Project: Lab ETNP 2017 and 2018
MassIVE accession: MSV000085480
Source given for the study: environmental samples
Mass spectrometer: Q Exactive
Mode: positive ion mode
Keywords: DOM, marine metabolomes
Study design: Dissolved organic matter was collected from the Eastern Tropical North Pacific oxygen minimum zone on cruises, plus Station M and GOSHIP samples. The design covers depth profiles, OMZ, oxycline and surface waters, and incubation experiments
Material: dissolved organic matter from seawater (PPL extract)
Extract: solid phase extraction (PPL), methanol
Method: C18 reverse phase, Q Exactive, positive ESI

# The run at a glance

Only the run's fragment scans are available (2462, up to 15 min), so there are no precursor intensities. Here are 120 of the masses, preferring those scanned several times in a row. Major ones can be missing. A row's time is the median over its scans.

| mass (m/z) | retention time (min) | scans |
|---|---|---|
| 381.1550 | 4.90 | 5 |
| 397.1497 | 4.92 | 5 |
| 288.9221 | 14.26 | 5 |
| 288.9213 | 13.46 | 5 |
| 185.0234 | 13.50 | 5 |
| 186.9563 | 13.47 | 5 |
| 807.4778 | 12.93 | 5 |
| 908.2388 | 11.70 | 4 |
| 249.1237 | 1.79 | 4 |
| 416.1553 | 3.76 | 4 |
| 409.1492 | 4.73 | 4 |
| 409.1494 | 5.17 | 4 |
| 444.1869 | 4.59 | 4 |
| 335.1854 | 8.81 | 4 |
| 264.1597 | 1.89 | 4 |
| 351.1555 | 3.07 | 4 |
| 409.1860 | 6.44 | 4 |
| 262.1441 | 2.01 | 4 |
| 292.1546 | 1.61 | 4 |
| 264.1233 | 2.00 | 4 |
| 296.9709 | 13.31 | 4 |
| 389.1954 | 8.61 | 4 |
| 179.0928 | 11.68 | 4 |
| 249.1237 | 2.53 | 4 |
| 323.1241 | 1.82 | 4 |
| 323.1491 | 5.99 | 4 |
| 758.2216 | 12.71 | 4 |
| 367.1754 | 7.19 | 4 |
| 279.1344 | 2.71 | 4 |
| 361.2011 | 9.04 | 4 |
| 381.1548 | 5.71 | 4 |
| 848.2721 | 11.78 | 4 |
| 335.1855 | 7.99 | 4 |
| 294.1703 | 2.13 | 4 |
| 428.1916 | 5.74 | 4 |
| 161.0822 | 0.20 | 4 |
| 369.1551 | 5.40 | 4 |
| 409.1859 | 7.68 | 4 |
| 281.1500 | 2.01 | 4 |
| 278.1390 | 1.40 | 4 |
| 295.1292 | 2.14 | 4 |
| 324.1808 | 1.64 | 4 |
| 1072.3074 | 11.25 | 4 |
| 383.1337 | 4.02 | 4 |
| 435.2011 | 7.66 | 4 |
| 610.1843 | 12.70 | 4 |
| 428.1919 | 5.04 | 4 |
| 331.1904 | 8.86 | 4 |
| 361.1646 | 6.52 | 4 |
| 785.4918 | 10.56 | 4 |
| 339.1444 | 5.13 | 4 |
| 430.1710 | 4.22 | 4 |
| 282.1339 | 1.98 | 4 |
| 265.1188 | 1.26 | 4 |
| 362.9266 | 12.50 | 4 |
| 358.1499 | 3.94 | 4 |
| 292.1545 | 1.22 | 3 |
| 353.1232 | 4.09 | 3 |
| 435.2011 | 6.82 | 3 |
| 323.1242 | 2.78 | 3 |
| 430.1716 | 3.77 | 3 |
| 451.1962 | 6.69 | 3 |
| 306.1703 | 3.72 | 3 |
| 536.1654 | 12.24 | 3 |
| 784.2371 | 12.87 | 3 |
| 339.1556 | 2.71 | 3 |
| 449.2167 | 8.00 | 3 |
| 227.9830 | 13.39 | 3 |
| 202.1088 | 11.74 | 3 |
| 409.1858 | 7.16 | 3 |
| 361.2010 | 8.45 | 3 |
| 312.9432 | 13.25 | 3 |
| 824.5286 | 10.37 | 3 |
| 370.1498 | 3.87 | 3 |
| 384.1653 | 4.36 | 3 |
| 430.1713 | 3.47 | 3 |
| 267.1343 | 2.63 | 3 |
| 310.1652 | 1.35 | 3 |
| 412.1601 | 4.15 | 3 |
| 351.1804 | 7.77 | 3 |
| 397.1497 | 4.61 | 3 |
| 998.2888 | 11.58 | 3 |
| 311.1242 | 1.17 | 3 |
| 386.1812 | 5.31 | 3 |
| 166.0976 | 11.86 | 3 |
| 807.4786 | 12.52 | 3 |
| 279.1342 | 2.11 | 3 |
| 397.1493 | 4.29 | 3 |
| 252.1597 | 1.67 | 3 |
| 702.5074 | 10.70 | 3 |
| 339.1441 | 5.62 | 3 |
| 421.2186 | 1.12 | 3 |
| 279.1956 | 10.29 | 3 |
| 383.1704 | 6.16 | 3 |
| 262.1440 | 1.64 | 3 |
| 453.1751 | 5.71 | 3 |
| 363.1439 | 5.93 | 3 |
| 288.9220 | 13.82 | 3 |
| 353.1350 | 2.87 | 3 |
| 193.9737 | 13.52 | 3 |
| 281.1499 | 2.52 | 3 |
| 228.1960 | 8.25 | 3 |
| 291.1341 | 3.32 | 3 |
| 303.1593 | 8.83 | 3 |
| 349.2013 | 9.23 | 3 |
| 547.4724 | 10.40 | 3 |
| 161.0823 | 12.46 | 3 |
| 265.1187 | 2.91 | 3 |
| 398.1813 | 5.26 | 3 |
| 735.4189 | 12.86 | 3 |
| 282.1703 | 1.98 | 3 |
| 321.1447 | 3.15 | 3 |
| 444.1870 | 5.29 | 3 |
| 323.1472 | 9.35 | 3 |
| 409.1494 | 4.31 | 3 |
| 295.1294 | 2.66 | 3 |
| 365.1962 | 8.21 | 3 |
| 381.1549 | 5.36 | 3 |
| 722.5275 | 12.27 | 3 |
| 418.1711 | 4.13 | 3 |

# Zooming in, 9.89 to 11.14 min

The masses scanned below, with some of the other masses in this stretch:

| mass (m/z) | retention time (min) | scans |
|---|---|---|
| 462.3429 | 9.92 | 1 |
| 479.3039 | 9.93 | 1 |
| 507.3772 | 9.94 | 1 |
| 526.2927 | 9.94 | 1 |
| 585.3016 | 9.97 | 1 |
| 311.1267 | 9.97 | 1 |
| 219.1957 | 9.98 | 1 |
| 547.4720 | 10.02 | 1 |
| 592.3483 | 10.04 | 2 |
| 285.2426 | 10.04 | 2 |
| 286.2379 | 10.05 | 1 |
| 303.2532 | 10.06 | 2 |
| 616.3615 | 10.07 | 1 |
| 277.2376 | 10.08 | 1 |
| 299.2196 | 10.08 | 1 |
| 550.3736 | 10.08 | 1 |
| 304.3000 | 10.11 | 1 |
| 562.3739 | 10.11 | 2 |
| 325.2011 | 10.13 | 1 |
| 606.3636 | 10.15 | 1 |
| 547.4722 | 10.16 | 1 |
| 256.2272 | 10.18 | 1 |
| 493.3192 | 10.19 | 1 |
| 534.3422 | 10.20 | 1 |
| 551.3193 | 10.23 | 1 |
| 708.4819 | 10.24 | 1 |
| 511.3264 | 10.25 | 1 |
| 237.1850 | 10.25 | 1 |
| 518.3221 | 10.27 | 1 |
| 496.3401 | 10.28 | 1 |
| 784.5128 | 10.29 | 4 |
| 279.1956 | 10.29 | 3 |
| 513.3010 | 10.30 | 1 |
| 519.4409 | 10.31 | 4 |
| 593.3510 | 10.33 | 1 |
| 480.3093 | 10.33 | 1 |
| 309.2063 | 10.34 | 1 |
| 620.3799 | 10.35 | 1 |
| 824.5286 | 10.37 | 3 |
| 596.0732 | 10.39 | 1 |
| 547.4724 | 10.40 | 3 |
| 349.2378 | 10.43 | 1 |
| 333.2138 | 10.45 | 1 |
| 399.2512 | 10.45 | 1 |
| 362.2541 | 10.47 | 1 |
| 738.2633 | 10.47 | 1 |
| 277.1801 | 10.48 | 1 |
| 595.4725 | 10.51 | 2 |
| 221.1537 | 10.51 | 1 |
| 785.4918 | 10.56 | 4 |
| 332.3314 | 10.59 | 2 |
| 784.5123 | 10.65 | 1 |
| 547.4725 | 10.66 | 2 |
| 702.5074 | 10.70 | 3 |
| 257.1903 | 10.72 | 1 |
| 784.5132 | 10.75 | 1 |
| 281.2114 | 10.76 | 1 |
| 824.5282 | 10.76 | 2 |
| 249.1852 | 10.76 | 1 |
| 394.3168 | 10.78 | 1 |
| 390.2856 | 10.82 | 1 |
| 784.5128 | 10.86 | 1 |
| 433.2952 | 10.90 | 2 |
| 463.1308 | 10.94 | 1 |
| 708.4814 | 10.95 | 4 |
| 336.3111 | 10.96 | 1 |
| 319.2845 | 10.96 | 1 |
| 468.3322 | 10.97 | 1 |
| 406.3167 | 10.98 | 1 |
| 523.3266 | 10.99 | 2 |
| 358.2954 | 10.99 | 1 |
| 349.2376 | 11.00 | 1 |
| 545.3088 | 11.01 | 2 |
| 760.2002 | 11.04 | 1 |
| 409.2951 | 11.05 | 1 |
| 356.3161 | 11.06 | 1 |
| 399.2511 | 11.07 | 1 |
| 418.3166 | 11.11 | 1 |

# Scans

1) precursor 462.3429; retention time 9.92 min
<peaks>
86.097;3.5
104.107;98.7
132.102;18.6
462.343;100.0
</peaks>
Peaks explained: 132.102 C6H14NO2+, 104.107 C5H14NO+. [M+H]+ of C24H47NO7; a weak lead is LDGCC 14:0, CCCCCCCCCCCCCC(=O)OCC(O)COC(OCC[N+](C)(C)C)C(=O)[O-] or something close to it. (p = 0.63)

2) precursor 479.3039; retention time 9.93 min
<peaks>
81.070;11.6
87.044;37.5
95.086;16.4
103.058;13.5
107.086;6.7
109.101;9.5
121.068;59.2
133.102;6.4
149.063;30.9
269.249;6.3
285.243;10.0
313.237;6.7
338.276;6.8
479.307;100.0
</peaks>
Ion formula probably C23H44NO9+. The selected precursor is its M+1 isotope peak.

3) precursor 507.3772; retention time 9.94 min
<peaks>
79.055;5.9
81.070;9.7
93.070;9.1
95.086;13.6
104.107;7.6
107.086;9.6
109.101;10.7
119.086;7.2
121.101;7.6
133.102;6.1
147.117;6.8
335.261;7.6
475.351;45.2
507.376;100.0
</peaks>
Precursor loses CH4O to 475.351. Ion formula probably C27H52N2NaO5+. A better scan would help confirm this. (p = 0.83)

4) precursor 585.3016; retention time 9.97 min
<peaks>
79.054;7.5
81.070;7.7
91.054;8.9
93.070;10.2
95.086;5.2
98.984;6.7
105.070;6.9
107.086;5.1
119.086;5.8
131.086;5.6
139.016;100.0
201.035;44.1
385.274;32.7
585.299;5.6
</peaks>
By mass alone: 105.070 C8H9+, 93.070 C7H9+, 91.054 C7H7+, 81.070 C6H9+, 79.054 C6H7+.

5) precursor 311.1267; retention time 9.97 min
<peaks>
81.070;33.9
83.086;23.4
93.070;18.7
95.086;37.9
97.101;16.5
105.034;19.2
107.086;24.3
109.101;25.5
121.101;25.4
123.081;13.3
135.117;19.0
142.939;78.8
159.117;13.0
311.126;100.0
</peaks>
By mass alone: 121.101 C9H13+, 109.101 C8H13+, 107.086 C8H11+, 95.086 C7H11+, 81.070 C6H9+.

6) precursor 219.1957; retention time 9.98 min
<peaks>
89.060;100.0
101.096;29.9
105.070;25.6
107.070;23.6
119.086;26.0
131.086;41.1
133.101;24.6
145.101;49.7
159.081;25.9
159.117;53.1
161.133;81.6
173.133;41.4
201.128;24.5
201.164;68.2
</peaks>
Fragment formulas: 107.070 C4H11O3+, 101.096 C6H13O+. Ion C12H27O3+, likely [M+H]+ of C12H26O3; structure open.

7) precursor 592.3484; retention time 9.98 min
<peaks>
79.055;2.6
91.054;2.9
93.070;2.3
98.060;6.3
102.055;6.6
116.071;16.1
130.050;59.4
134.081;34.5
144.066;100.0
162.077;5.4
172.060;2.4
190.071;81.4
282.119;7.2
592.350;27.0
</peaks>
Ranked ion formulas (unconfirmed): C32H50NO9+, score 0.85. Assuming C32H50NO9+: fragments: 282.119 C10H20NO8+, 190.071 C7H12NO5+, 162.077 C6H12NO4+.

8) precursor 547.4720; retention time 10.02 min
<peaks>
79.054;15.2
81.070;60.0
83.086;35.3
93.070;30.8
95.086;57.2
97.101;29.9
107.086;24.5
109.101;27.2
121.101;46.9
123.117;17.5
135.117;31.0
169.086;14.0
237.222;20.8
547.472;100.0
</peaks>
Assigned ions: 135.117 C10H15+, 121.101 C9H13+, 95.086 C7H11+, 93.070 C7H9+, 83.086 C6H11+, 81.070 C6H9+. Ion formula probably C35H63O4+.

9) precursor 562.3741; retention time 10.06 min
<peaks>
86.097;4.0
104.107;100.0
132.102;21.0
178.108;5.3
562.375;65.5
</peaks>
Assigned product ions: 178.108 C7H16NO4+, 132.102 C6H14NO2+, 104.107 C5H14NO+. [M+H]+ of C32H51NO7; a weak lead is LDGCC 22:6, CCC=CCC=CCC=CCC=CCC=CCC=CCCC(=O)OCC(O)COC(OCC[N+](C)(C)C)C(=O)[O-] or something close to it. (p = 0.67) Likely class: Glycerolipids.

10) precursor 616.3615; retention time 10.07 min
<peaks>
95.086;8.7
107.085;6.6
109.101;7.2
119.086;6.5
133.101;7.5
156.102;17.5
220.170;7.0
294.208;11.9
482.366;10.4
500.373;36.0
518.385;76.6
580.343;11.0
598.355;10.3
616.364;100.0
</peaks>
Precursor loses H3PO4 to 518.385. By mass alone: 156.102 C8H14NO2+, 133.101 C10H13+, 109.101 C8H13+, 107.085 C8H11+, 95.086 C7H11+.

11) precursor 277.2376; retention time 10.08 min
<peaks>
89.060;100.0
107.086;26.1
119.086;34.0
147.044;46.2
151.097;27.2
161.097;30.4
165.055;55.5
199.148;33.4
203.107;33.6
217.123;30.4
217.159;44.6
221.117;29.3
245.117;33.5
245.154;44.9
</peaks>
Assigned product ions: 151.097 C6H15O4+, 119.086 C9H11+, 107.086 C8H11+. [M+H]+ of C15H32O4; a weak lead is 2-[2-(2-nonoxyethoxy)ethoxy]ethanol, CCCCCCCCCOCCOCCOCCO or something close to it.

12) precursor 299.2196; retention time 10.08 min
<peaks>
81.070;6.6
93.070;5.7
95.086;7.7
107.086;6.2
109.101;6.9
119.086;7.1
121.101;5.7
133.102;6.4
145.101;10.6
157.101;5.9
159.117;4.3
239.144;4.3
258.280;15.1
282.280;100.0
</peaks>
Comes out with scan 11, and together they fit one molecule, C15H32O4, as [M+H]+ there and [M+Na]+ here. The ion is then C15H32NaO4+.

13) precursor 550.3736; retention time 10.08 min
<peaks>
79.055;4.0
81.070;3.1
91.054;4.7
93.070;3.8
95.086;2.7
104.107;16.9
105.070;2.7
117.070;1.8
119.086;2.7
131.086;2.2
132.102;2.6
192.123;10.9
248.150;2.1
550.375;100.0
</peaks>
Assigned product ions: 192.123 C8H18NO4+, 104.107 C5H14NO+, 91.054 C7H7+. Ion formula probably C31H52NO7+. (p = 0.76)

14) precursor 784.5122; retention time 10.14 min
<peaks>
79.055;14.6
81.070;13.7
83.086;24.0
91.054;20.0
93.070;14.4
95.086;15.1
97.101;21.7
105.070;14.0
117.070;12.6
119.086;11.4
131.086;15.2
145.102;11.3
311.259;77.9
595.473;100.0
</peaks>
Assigned ions: 595.473 C39H63O4+, 311.259 C19H35O3+. phosphatidylglycerol (or its isomer BMP); PG 36:6; C42H71O10P; [M+NH4]+.

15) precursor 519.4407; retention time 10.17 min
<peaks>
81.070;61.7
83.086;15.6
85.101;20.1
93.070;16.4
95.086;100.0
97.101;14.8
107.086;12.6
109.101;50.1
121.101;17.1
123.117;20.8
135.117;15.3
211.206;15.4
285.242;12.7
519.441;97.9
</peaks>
Fragment formulas: 123.117 C9H15+, 109.101 C8H13+, 95.086 C7H11+, 81.070 C6H9+. Ion C33H59O4+, likely [M+H-H2O]+ of C33H60O5; structure open. (p = 0.77) Likely class: Glycerolipids.

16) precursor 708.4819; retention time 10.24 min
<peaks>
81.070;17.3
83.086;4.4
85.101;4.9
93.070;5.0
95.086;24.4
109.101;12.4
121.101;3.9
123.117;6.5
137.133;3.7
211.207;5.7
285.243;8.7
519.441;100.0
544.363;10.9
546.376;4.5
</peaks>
Fragments: 544.363 C25H55NO9P+, 519.441 C33H59O4+, 285.243 C17H33O3+, 109.101 C8H13+, 95.086 C7H11+, 81.070 C6H9+. phosphatidylglycerol (or its isomer BMP); PG 30:2; C36H67O10P; [M+NH4]+.

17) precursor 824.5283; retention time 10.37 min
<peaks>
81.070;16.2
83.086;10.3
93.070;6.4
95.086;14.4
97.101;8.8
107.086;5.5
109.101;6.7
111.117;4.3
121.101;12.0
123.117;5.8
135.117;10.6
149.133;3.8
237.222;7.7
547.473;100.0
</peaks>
Fragments: 547.473 C35H63O4+, 135.117 C10H15+, 121.101 C9H13+, 95.086 C7H11+, 83.086 C6H11+, 81.070 C6H9+. Ion C41H79NO13P+, likely [M+NH4]+ of C41H75O13P; structure open. (p = 0.95) Likely class: Glycerophospholipids.

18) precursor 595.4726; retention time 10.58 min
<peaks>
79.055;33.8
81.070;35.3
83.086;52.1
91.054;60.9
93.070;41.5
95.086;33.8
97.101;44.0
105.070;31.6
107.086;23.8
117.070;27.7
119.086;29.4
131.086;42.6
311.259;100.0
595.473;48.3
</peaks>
Assigned product ions: 311.259 C19H35O3+, 91.054 C7H7+. Ion formula C39H63O4+; adduct and structure open. (p = 1.00) Likely class: Glycerolipids.

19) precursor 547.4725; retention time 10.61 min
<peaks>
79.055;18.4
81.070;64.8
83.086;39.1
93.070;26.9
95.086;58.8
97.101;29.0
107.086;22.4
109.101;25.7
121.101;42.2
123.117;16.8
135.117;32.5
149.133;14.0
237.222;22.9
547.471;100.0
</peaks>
Assigned ions: 121.101 C9H13+, 95.086 C7H11+, 81.070 C6H9+. Ion formula C35H63O4+; adduct and structure open. (p = 0.99) Likely class: Glycerolipids.

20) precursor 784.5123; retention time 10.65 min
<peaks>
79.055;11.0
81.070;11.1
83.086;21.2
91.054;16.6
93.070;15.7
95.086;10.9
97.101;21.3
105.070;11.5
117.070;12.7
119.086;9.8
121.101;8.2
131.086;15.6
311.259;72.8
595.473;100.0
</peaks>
Peaks explained: 595.473 C39H63O4+, 311.259 C19H35O3+. Lipid: PG 36:6 (C42H71O10P, [M+NH4]+).

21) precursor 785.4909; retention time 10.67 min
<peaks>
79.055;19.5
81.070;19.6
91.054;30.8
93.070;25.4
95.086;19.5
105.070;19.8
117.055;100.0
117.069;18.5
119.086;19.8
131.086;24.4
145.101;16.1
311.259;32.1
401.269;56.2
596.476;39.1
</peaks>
By mass alone: 131.086 C10H11+, 117.055 C5H9O3+, 105.070 C8H9+, 93.070 C7H9+, 91.054 C7H7+. Commonly read as 91.054 (benzyl or tropylium), though other structures fit.

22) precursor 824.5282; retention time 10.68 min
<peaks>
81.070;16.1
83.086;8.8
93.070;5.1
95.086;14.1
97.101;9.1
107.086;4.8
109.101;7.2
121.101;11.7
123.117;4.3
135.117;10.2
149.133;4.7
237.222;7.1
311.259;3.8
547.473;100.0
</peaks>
Assigned product ions: 547.473 C35H63O4+, 95.086 C7H11+, 81.070 C6H9+. Ion C41H79NO13P+, likely [M+NH4]+ of C41H75O13P; structure open. (p = 0.95) Likely class: Glycerophospholipids.

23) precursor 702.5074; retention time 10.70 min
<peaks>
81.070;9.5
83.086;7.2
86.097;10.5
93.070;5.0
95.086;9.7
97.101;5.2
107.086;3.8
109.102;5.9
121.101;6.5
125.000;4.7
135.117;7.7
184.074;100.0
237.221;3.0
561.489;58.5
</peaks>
Fragments: 561.489 C36H65O4+, 184.074 C5H15NO4P+, 86.097 C5H12N+. Ion formula C38H73NO8P+; adduct and structure open. (p = 1.00) Likely class: Glycerophospholipids.

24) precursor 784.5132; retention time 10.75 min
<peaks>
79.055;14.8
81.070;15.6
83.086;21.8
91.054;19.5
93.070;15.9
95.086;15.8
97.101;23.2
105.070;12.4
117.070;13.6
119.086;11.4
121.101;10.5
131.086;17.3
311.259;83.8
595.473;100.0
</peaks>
Fragments: 595.473 C39H63O4+, 311.259 C19H35O3+, 131.086 C10H11+, 97.101 C7H13+, 91.054 C7H7+, 83.086 C6H11+. [M+NH4]+ of PG 36:6, C42H71O10P (rule-based lipid annotation). Only the total of carbons and double bonds is known.

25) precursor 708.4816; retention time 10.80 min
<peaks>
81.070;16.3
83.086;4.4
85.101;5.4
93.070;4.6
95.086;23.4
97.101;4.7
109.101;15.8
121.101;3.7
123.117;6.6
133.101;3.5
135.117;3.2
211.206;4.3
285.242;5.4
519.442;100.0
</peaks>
Fragment formulas: 519.442 C33H59O4+, 109.101 C8H13+, 95.086 C7H11+, 81.070 C6H9+. Level 3: PG 30:2 | C36H67O10P | [M+NH4]+.

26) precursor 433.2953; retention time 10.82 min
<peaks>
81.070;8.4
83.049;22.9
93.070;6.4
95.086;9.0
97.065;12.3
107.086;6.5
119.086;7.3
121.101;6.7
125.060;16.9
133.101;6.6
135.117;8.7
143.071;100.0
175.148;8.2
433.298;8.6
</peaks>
Ion formula C26H41O5+; adduct and structure open. (p = 1.00)

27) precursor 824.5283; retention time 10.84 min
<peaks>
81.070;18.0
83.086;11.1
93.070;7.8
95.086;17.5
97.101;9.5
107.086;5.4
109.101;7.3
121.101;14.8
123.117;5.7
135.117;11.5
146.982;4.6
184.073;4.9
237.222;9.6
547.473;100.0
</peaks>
Fragment formulas: 547.473 C35H63O4+, 121.101 C9H13+, 95.086 C7H11+, 81.070 C6H9+. Ion C41H79NO13P+, likely [M+NH4]+ of C41H75O13P; structure open. (p = 0.95) Likely class: Glycerophospholipids.

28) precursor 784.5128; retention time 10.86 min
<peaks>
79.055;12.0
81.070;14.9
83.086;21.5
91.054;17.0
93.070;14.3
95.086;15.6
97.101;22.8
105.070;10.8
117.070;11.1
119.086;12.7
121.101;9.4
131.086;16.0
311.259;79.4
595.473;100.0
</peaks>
Assigned ions: 595.473 C39H63O4+, 311.259 C19H35O3+, 97.101 C7H13+. Level 3: PG 36:6 | C42H71O10P | [M+NH4]+. Only the total of carbons and double bonds is known.

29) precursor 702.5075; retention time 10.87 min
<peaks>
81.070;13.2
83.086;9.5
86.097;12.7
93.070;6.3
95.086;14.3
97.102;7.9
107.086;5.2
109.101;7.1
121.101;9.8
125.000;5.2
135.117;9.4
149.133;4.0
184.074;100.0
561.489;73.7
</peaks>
Assigned ions: 561.489 C36H65O4+, 184.074 C5H15NO4P+, 121.101 C9H13+, 95.086 C7H11+, 86.097 C5H12N+, 81.070 C6H9+. Ion formula C38H73NO8P+; adduct and structure open. (p = 1.00) Likely class: Glycerophospholipids.

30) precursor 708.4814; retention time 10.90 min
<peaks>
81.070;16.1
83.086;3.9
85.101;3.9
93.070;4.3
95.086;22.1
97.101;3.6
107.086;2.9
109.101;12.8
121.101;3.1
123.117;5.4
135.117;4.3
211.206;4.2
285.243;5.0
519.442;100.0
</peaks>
Peaks explained: 519.442 C33H59O4+, 109.101 C8H13+, 95.086 C7H11+, 81.070 C6H9+. [M+NH4]+ of PG 30:2, C36H67O10P (rule-based lipid annotation).

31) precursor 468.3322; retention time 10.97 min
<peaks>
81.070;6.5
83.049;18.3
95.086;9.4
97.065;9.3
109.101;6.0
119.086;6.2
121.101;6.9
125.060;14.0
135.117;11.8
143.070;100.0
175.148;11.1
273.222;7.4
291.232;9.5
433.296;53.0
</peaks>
Assigned ions: 433.296 C26H41O5+, 143.070 C7H11O3+. Ion formula C26H46NO6+; adduct and structure open. (p = 0.99)

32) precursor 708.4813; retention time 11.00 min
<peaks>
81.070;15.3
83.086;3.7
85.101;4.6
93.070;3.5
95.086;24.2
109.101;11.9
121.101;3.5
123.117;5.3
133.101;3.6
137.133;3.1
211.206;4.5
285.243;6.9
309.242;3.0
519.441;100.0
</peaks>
Assigned product ions: 519.441 C33H59O4+, 285.243 C17H33O3+, 123.117 C9H15+, 109.101 C8H13+, 95.086 C7H11+, 81.070 C6H9+. [M+NH4]+ of PG 30:2, C36H67O10P (rule-based lipid annotation). Sum composition; the individual chains are not resolved.

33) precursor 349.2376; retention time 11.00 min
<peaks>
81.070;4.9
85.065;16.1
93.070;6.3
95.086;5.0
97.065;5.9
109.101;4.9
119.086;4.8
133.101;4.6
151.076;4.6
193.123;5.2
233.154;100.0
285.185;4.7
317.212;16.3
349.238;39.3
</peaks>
Assigned ions: 317.212 C20H29O3+, 233.154 C15H21O2+, 193.123 C12H17O2+, 97.065 C6H9O+, 93.070 C7H9+, 85.065 C5H9O+. Ion C21H33O4+, likely [M+H]+ of C21H32O4; structure open. (p = 0.72)

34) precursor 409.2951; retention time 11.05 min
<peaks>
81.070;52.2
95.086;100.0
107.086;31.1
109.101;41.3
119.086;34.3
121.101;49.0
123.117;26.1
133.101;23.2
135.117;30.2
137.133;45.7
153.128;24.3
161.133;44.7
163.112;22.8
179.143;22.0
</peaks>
Fragments: 95.086 C7H11+, 81.070 C6H9+. Ion C24H41O5+, likely [M+H]+ of C24H40O5; structure open. (p = 0.83)

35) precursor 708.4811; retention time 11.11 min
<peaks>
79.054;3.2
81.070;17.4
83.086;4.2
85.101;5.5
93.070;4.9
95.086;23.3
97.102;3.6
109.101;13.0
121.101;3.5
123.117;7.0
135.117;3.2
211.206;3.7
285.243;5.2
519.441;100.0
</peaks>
[M+NH4]+ of PG 30:2, C36H67O10P (rule-based lipid annotation).

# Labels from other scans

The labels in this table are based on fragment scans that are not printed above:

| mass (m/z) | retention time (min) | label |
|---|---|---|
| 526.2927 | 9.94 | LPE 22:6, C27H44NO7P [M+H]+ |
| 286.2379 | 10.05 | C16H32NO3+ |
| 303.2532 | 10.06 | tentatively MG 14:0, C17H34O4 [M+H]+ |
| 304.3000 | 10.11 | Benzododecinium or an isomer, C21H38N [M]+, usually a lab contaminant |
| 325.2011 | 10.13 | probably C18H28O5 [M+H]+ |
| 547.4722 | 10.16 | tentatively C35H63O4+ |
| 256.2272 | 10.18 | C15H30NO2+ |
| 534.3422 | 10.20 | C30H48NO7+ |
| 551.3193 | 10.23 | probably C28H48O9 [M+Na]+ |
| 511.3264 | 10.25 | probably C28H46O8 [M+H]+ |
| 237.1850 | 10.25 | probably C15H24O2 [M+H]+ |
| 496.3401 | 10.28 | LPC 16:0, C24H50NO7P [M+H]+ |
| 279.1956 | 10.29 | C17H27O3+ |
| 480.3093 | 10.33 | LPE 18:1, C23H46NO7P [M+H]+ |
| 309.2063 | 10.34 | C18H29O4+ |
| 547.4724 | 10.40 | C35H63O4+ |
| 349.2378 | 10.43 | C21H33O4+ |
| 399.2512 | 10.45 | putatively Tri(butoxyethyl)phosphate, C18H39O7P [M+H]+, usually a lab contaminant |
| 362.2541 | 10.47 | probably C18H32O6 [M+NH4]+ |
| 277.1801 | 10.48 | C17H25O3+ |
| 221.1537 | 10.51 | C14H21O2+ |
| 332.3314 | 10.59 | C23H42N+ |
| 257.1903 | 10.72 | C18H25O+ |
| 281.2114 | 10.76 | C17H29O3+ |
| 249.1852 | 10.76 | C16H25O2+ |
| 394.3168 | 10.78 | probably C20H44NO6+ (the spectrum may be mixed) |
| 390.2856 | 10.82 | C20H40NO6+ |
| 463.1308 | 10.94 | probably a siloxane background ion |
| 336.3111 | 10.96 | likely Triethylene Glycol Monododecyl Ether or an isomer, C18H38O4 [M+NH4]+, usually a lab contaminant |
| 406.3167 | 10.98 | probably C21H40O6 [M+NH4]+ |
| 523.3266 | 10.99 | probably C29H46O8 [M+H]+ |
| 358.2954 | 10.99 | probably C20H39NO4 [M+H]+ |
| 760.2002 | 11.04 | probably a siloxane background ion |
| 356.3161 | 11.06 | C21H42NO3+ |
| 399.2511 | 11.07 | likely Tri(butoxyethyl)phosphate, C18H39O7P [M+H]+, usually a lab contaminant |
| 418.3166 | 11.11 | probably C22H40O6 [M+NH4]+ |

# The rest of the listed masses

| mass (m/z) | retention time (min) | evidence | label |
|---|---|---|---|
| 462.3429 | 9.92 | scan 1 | tentatively LDGCC 14:0 or an isomer, C24H47NO7 [M+H]+ |
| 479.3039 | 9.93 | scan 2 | perhaps an isotope peak of C23H44NO9+ |
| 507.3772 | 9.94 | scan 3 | tentatively C27H52N2NaO5+ |
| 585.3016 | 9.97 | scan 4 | unlabelled |
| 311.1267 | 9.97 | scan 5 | unlabelled |
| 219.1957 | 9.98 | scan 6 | probably C12H26O3 [M+H]+ |
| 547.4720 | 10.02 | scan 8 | tentatively C35H63O4+ |
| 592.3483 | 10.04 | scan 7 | unlabelled |
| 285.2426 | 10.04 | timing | probably [M+H-H2O]+ of the molecule that gives 303.2532 (tentatively MG 14:0) |
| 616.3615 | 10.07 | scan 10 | unlabelled |
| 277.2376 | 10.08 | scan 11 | tentatively 2-[2-(2-nonoxyethoxy)ethoxy]ethanol or an isomer, C15H32O4 [M+H]+, usually a lab contaminant |
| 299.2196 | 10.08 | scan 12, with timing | probably [M+Na]+ of the molecule that gives 277.2376 (tentatively 2-[2-(2-nonoxyethoxy)ethoxy]ethanol or an isomer), usually a lab contaminant |
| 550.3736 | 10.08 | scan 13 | tentatively C31H52NO7+ |
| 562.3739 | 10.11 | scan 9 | tentatively LDGCC 22:6 or an isomer, C32H51NO7 [M+H]+ |
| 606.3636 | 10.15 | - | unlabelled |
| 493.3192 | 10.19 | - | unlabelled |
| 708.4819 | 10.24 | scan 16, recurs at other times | PG 30:2 or its isomer BMP, C36H67O10P [M+NH4]+ (perhaps background, or a peak's tail) |
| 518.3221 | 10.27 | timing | probably [M+Na]+ of the molecule that gives 496.3401 (LPC 16:0) |
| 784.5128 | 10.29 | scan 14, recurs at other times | PG 36:6 or its isomer BMP, C42H71O10P [M+NH4]+ (perhaps background, or a peak's tail) |
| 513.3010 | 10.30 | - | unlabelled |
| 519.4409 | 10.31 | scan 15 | probably C33H60O5 [M+H-H2O]+ |
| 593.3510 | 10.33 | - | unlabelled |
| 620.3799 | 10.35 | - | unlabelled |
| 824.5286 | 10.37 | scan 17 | probably C41H75O13P [M+NH4]+ |
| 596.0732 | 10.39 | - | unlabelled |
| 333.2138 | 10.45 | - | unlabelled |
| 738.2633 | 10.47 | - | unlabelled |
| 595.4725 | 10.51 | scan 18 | C39H63O4+ |
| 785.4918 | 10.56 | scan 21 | unlabelled |
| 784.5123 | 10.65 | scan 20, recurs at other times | PG 36:6 or its isomer BMP, C42H71O10P [M+NH4]+ (perhaps background, or a peak's tail) |
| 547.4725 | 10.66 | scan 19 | C35H63O4+ |
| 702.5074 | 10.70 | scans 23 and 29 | C38H73NO8P+ |
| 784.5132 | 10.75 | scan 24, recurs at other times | PG 36:6 or its isomer BMP, C42H71O10P [M+NH4]+ (perhaps background, or a peak's tail) |
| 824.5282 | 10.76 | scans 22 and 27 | probably C41H75O13P [M+NH4]+ |
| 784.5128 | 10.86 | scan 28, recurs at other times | PG 36:6 or its isomer BMP, C42H71O10P [M+NH4]+ (perhaps background, or a peak's tail) |
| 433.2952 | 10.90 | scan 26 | C26H41O5+ |
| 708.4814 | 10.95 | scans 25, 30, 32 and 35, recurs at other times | PG 30:2 or its isomer BMP, C36H67O10P [M+NH4]+ (perhaps background, or a peak's tail) |
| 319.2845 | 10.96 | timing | probably [M+H]+ of the molecule that gives 336.3111 (likely Triethylene Glycol Monododecyl Ether or an isomer), usually a lab contaminant |
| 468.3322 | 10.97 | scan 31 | C26H46NO6+ |
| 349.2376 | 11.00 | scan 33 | probably C21H32O4 [M+H]+ |
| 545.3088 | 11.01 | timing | probably [M+Na]+ of the molecule that gives 523.3266 (C29H46O8) |
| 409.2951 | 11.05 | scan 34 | probably C24H40O5 [M+H]+ |

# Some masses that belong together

- At 10.06 min, 2 masses probably come from one molecule, tentatively MG 14:0 (C17H34O4): 303.2532 [M+H]+ and 285.2426 [M+H-H2O]+.
- At 10.08 min, 2 masses probably come from one molecule, tentatively 2-[2-(2-nonoxyethoxy)ethoxy]ethanol or an isomer (C15H32O4), usually a lab contaminant: 277.2376 [M+H]+ and 299.2196 [M+Na]+.
- At 10.28 min, 2 masses probably come from one molecule, LPC 16:0 (C24H50NO7P): 496.3401 [M+H]+ and 518.3221 [M+Na]+.
- At 10.96 min, 2 masses probably come from one molecule, likely Triethylene Glycol Monododecyl Ether or an isomer (C18H38O4), usually a lab contaminant: 336.3111 [M+NH4]+ and 319.2845 [M+H]+.
- At 10.99 min, 2 masses probably come from one molecule, C29H46O8: 523.3266 [M+H]+ and 545.3088 [M+Na]+.